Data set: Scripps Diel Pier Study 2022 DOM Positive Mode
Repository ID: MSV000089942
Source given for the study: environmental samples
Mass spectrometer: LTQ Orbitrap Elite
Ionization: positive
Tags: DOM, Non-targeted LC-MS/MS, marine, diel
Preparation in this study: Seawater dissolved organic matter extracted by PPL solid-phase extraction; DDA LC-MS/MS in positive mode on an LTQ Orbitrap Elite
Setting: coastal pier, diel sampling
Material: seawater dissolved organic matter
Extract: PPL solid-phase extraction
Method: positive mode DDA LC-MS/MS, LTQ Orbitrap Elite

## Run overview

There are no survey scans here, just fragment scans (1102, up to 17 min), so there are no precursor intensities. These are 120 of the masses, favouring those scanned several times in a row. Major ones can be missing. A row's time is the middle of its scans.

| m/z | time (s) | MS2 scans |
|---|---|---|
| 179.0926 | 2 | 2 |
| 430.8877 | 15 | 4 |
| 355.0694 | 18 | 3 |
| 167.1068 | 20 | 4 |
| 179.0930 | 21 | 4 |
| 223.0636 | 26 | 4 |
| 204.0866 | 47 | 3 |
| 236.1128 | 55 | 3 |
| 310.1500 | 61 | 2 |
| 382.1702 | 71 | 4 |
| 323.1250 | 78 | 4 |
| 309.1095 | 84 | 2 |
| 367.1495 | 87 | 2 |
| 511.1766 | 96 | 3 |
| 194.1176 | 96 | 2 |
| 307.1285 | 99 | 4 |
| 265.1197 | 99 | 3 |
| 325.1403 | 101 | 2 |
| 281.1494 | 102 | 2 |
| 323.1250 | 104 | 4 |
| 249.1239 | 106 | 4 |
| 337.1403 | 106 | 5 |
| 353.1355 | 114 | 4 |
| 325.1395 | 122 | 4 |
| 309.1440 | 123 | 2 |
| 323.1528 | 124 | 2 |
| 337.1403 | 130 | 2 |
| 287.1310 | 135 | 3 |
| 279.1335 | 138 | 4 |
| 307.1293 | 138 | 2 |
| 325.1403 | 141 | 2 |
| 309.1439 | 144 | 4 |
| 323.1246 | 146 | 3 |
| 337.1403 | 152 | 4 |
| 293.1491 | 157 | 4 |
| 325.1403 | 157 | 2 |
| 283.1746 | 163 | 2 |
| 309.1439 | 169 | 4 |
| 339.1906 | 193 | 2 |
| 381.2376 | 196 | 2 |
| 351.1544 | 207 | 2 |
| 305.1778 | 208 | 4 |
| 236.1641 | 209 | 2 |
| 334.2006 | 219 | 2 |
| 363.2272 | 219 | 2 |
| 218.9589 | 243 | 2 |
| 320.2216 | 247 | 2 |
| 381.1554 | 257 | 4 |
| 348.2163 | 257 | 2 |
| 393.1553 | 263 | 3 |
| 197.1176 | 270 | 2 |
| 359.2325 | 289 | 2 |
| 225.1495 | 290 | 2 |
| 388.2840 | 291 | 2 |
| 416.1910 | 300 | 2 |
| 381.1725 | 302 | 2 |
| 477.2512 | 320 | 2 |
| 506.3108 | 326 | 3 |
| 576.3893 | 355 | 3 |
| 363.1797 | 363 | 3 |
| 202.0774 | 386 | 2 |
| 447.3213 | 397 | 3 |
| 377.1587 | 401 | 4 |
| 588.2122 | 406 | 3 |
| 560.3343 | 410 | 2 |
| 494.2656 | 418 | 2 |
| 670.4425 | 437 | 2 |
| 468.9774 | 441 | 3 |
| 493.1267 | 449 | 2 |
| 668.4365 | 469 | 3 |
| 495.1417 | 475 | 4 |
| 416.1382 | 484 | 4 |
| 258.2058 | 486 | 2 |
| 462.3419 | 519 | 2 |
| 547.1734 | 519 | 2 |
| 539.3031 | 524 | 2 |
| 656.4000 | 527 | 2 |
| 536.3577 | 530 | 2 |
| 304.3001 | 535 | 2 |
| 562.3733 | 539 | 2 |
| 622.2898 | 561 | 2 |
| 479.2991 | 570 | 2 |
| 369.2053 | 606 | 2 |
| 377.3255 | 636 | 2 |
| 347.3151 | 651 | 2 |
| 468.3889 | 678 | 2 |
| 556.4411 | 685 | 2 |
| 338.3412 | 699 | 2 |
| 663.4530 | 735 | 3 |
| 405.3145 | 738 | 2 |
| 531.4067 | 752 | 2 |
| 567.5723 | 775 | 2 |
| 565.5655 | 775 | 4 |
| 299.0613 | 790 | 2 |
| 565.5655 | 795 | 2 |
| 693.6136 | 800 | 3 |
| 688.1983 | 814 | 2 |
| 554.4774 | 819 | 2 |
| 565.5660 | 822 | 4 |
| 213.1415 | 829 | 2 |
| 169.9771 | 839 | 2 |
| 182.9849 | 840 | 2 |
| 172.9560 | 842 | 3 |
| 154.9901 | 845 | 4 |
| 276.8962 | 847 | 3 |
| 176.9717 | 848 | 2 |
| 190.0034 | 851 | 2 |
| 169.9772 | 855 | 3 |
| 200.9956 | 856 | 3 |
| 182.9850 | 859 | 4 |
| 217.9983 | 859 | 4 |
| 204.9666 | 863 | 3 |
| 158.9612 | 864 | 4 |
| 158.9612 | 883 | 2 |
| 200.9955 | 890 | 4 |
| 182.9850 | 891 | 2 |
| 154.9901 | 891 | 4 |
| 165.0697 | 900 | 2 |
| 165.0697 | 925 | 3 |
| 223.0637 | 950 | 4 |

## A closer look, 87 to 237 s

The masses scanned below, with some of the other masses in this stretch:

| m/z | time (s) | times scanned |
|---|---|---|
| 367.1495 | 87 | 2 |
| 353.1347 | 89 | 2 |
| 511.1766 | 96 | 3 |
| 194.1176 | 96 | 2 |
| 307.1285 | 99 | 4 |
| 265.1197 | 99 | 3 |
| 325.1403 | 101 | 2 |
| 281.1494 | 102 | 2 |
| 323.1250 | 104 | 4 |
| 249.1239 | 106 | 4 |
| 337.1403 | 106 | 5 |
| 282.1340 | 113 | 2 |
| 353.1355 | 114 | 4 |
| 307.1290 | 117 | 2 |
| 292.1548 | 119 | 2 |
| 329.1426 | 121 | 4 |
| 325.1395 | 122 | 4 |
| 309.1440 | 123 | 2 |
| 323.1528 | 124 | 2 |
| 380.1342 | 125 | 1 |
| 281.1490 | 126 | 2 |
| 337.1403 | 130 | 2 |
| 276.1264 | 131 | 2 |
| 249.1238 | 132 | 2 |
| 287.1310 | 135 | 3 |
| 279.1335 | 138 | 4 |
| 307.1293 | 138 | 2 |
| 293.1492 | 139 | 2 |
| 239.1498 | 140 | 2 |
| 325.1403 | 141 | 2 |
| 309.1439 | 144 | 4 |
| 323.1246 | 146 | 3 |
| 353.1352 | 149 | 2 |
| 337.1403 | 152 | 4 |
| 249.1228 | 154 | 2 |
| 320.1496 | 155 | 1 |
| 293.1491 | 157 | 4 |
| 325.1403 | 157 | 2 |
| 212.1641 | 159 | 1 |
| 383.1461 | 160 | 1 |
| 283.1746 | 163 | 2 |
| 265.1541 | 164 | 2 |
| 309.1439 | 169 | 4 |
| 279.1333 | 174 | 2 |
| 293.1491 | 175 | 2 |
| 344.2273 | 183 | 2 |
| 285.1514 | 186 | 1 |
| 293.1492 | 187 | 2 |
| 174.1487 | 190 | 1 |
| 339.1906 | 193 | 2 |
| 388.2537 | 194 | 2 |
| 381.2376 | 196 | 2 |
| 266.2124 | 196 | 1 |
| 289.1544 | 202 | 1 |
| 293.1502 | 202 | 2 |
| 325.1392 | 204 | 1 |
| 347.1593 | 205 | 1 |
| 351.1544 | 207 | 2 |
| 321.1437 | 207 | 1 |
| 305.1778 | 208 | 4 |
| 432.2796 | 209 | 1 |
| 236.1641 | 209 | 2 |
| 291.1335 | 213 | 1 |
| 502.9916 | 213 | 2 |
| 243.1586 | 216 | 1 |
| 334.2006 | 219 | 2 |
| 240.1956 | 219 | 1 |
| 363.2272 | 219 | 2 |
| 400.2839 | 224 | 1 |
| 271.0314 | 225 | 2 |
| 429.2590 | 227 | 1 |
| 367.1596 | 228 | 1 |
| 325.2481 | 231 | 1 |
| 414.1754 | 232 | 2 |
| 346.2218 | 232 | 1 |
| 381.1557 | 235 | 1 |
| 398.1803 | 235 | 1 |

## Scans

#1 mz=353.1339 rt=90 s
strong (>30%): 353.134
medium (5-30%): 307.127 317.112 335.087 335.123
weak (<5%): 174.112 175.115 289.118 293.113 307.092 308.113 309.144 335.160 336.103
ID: Ion formula probably C16H21N2O7+. This spectrum alone may not be enough to confirm it. Estimated probability 0.79.
Peaks: 353.134: C16H21N2O7+ (precursor); 335.123: C16H19N2O6+; 317.112: C16H17N2O5+; 308.113: C15H18NO6+; 307.127: C15H19N2O5+; 307.092: C14H15N2O6+; 293.113: C14H17N2O5+; 289.118: C15H17N2O4+; 174.112: C8H16NO3+

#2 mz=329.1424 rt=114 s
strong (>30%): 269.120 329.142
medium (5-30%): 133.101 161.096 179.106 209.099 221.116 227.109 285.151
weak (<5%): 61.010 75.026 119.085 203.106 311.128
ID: Mass differences fit C2H4O2 to 269.120. Low-mass fragments fit 133.101 C10H13+, 119.085 C9H11+.

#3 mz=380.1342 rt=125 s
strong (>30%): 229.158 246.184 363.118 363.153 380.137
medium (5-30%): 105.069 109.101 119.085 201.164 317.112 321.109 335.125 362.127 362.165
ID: Low-mass fragments fit 119.085 C9H11+, 109.101 C8H13+, 105.069 C8H9+.

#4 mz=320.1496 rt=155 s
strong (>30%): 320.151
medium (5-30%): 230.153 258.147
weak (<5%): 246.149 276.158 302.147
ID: Mass differences fit CO2 to 276.158, C2H2O3 to 246.149. Candidate ion formulas, none certain: C17H22NO5+, score 0.28.

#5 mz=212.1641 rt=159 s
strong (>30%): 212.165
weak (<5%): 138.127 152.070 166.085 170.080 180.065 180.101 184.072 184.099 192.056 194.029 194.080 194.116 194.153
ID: The ion is C12H22NO2+.

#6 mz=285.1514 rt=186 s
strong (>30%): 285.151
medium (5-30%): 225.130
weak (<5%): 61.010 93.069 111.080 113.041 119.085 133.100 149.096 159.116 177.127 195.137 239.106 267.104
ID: Mass differences fit C2H4O2 to 225.130. Candidate ion formulas, none certain: C15H25O3S+, score 0.88. The first would be C15H24O3S as [M+H]+. Under C15H25O3S+: peaks explained: 225.130 C13H21OS+, 195.137 C12H19O2+, 177.127 C12H17O+, 159.116 C12H15+, 149.096 C10H13O+, 133.100 C10H13+, 119.085 C9H11+, 113.041 C6H9S+, 111.080 C7H11O+, 93.069 C7H9+, 61.010 C2H5S+.

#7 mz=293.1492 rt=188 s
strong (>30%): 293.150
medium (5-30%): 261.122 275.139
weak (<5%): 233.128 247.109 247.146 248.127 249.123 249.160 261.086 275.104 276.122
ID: Mass differences fit H2O to 275.139, CH4O to 261.122, CH3NO to 248.127.

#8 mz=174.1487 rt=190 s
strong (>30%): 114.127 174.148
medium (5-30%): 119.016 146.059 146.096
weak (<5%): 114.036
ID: Ion formula probably C9H20NO2+. This spectrum alone may not be enough to confirm it. Estimated probability 0.78.
Ranked candidates for C9H19NO2 [M+H]+: 3-(hexylamino)propanoic acid, CCCCCCNCCC(=O)O 6%; Imagabalin, CCCC(C)CC(N)CC(=O)O 5%; something else 89%
Peaks: 174.148: C9H20NO2+ (precursor); 114.127: C7H16N+

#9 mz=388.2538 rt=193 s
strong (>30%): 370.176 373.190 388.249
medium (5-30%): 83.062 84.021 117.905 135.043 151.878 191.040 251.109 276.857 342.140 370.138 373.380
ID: Ion formula probably C16H38NO9+. A better scan would help confirm this.

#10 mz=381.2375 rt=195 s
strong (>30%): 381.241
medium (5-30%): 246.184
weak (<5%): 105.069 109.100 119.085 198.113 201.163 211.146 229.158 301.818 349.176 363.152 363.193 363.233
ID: Low-mass fragments fit 119.085 C9H11+, 109.100 C8H13+, 105.069 C8H9+. Candidate ion formulas, none certain: C20H33N2O5+, score 0.45.

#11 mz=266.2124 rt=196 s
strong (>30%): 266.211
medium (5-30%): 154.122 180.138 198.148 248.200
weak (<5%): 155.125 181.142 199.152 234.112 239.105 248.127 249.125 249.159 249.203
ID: Mass differences fit H2O to 248.200, C5H8 to 198.148. Low-mass fragments fit 154.122 C9H16NO+.

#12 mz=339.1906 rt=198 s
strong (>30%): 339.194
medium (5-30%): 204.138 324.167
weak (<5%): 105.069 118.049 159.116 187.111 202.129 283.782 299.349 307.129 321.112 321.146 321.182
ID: Candidate ion formulas, none certain: C17H27N2O5+, score 0.92. The first would be C17H26N2O5 as [M+H]+. Under C17H27N2O5+: fragments: 204.138 C13H18NO+, 187.111 C13H15O+, 159.116 C12H15+, 118.049 C4H8NO3+, 105.069 C8H9+.

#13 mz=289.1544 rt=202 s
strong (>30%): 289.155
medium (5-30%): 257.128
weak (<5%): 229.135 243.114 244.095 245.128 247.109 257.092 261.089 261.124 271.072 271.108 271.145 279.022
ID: Mass differences fit CH4O to 257.128, C2H7N to 244.095.

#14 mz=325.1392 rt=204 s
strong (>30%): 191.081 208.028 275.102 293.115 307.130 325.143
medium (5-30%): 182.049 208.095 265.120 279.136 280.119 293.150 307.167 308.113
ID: No annotation.

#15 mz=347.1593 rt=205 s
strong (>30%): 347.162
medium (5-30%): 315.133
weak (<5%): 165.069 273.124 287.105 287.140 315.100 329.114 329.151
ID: Mass differences fit CH4O to 315.133. Candidate ion formulas, none certain: C18H23N2O5+, score 0.81. The first would be C18H22N2O5 as [M+H]+. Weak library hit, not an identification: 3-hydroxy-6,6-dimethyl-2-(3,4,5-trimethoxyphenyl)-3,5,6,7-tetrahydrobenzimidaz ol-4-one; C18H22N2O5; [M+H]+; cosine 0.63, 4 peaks.

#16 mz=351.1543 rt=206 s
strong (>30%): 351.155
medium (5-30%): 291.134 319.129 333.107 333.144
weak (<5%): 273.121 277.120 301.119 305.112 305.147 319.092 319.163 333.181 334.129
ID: Ion formula probably C17H23N2O6+.

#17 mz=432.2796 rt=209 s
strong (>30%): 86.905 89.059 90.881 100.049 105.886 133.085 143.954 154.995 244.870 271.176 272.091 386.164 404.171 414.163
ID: The ion is C18H42NO10+. A better scan would help confirm this.

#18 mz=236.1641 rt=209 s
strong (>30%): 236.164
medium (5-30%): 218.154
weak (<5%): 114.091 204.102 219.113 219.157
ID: Ion C14H22NO2+, likely [M+H]+ of C14H21NO2; structure open. Estimated probability 0.89.
Ranked candidates for C14H21NO2 [M+H]+: N,O-Didesmethyltramadol, CNCC1CCCCC1(O)c1cccc(O)c1 10%; 6-(2-phenylethylamino)hexanoic acid, O=C(O)CCCCCNCCc1ccccc1 7%; something else 83%
Peaks: 236.164: C14H22NO2+ (precursor); 218.154: C14H20NO+; 114.091: C6H12NO+

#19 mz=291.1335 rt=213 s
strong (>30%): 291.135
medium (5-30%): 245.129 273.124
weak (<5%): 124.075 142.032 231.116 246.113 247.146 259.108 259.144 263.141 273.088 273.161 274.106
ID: Mass differences fit NH3 to 274.106, CH4O to 259.108. Low-mass fragments fit 124.075 C7H10NO+.

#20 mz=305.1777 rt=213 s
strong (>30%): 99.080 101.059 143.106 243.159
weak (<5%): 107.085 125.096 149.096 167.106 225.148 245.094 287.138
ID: Candidate ion formulas, none certain: C15H29O4S+, score 0.87. The first would be C15H28O4S as [M+H]+. Under C15H29O4S+: fragment formulas: 243.159 C13H23O4+, 143.106 C8H15O2+, 107.085 C8H11+, 101.059 C5H9O2+, 99.080 C6H11O+.

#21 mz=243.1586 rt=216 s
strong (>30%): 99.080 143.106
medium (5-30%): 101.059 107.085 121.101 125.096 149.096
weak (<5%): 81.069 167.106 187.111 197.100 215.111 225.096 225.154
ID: Ion formula probably C13H23O4+. Estimated probability 0.79.
Peaks: 167.106: C10H15O2+; 149.096: C10H13O+; 143.106: C8H15O2+; 125.096: C8H13O+; 121.101: C9H13+; 107.085: C8H11+; 101.059: C5H9O2+; 99.080: C6H11O+

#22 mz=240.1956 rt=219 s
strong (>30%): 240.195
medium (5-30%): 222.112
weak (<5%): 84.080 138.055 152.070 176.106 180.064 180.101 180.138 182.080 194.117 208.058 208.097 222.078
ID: Ion formula probably C14H26NO2+. This spectrum alone may not be enough to confirm it.

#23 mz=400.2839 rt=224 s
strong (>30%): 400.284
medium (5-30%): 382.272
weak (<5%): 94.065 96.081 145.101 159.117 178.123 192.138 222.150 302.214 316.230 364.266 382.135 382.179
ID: Ion formula probably C25H38NO3+. A better scan would help confirm this. Estimated probability 0.83.
Peaks: 400.284: C25H38NO3+ (precursor); 382.272: C25H36NO2+; 192.138: C12H18NO+; 159.117: C12H15+; 145.101: C11H13+; 96.081: C6H10N+; 94.065: C6H8N+

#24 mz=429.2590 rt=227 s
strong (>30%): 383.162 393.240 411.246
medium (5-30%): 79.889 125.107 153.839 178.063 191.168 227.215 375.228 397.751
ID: Ion formula probably C21H37N2O7+.

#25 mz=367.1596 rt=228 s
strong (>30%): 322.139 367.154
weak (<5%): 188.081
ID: Ion formula probably C16H23N4O6+. Estimated probability 0.76.
Peaks: 322.139: C15H20N3O5+

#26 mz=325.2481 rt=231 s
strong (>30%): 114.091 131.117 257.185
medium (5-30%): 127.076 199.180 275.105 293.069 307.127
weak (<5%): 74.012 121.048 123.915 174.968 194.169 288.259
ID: Ion C18H33N2O3+, likely [M+H]+ of C18H32N2O3; structure open. Estimated probability 0.81.
Peaks: 257.185: C13H25N2O3+; 199.180: C11H23N2O+; 131.117: C6H15N2O+; 127.076: C7H11O2+; 114.091: C6H12NO+

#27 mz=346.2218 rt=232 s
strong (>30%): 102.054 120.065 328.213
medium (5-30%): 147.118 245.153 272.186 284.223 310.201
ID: Ion C17H32NO6+, likely [M+H]+ of C17H31NO6; structure open.

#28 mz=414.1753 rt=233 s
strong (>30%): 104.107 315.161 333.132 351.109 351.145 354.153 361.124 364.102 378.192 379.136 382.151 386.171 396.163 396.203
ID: Ion formula probably C19H28NO9+.

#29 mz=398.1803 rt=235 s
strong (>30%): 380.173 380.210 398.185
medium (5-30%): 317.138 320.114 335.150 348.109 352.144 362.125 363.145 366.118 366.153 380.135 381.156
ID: Ion formula probably C19H28NO8+.

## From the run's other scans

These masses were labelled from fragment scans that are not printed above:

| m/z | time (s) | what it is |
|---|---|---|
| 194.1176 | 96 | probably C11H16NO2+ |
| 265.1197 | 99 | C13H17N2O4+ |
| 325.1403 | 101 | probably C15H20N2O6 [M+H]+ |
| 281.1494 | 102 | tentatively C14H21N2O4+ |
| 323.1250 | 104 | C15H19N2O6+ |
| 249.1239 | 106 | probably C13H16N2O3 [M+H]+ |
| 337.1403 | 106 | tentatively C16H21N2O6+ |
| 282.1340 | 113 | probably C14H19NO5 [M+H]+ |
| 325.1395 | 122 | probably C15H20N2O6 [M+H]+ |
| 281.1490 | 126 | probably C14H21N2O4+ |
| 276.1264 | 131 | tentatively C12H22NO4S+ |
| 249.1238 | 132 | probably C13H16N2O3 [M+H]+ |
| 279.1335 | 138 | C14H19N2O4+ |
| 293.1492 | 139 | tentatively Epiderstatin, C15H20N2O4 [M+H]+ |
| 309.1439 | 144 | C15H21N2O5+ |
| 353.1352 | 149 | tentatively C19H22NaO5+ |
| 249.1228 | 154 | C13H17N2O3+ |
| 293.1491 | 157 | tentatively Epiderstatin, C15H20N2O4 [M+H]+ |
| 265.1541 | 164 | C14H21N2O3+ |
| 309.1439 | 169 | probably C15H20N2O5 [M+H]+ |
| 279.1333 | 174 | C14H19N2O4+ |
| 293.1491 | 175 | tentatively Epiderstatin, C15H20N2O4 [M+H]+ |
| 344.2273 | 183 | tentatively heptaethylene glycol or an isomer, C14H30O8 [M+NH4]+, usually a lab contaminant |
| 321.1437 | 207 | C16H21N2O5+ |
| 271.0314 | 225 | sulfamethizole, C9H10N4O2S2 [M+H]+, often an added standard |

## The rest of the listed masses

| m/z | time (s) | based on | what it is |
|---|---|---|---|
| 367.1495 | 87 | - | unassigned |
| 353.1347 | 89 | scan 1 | tentatively C16H21N2O7+ |
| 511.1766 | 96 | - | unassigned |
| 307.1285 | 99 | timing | probably [M+H-H2O]+ of the molecule that gives 325.1403 (C15H20N2O6) |
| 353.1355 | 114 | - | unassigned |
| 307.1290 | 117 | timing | probably [M+H-H2O]+ of the molecule that gives 325.1395 (C15H20N2O6) |
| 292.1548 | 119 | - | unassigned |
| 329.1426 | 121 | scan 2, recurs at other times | unassigned (perhaps background, or a peak's tail) |
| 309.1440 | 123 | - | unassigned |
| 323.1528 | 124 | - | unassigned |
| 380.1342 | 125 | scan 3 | unassigned |
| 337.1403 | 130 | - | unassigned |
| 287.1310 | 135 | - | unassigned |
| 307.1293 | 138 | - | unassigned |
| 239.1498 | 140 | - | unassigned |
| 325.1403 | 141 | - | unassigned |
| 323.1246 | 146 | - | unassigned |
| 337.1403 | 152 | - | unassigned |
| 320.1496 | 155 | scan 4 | unassigned |
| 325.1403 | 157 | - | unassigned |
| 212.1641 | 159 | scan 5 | probably C12H22NO2+ |
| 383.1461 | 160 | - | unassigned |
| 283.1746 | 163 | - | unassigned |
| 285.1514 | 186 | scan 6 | unassigned |
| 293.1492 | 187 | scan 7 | unassigned |
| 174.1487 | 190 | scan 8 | tentatively C9H20NO2+ |
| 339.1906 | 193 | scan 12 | unassigned |
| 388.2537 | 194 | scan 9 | tentatively C16H38NO9+ |
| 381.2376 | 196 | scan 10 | unassigned |
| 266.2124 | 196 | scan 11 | unassigned |
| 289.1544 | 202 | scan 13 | unassigned |
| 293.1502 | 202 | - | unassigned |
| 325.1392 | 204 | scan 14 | unassigned |
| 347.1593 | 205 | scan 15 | unassigned |
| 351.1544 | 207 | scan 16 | tentatively C17H23N2O6+ |
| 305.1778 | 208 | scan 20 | unassigned |
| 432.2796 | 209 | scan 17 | probably C18H42NO10+ |
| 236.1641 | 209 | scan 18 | probably C14H21NO2 [M+H]+ |
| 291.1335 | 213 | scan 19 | unassigned |
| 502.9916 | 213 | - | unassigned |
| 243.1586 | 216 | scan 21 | tentatively C13H23O4+ |
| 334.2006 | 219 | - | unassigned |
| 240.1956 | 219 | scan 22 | tentatively C14H26NO2+ |
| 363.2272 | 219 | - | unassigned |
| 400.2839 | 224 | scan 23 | tentatively C25H38NO3+ |
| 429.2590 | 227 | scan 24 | tentatively C21H37N2O7+ |
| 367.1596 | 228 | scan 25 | tentatively C16H23N4O6+ |
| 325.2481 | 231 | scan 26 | probably C18H32N2O3 [M+H]+ |
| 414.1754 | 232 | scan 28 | tentatively C19H28NO9+ |
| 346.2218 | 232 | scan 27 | probably C17H31NO6 [M+H]+ |
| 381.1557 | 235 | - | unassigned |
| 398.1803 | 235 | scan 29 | tentatively C19H28NO8+ |

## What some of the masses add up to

- At 101 s, 2 masses probably come from one molecule, C15H20N2O6: 325.1403 [M+H]+ and 307.1285 [M+H-H2O]+.
- At 122 s, 2 masses probably come from one molecule, C15H20N2O6: 325.1395 [M+H]+ and 307.1290 [M+H-H2O]+.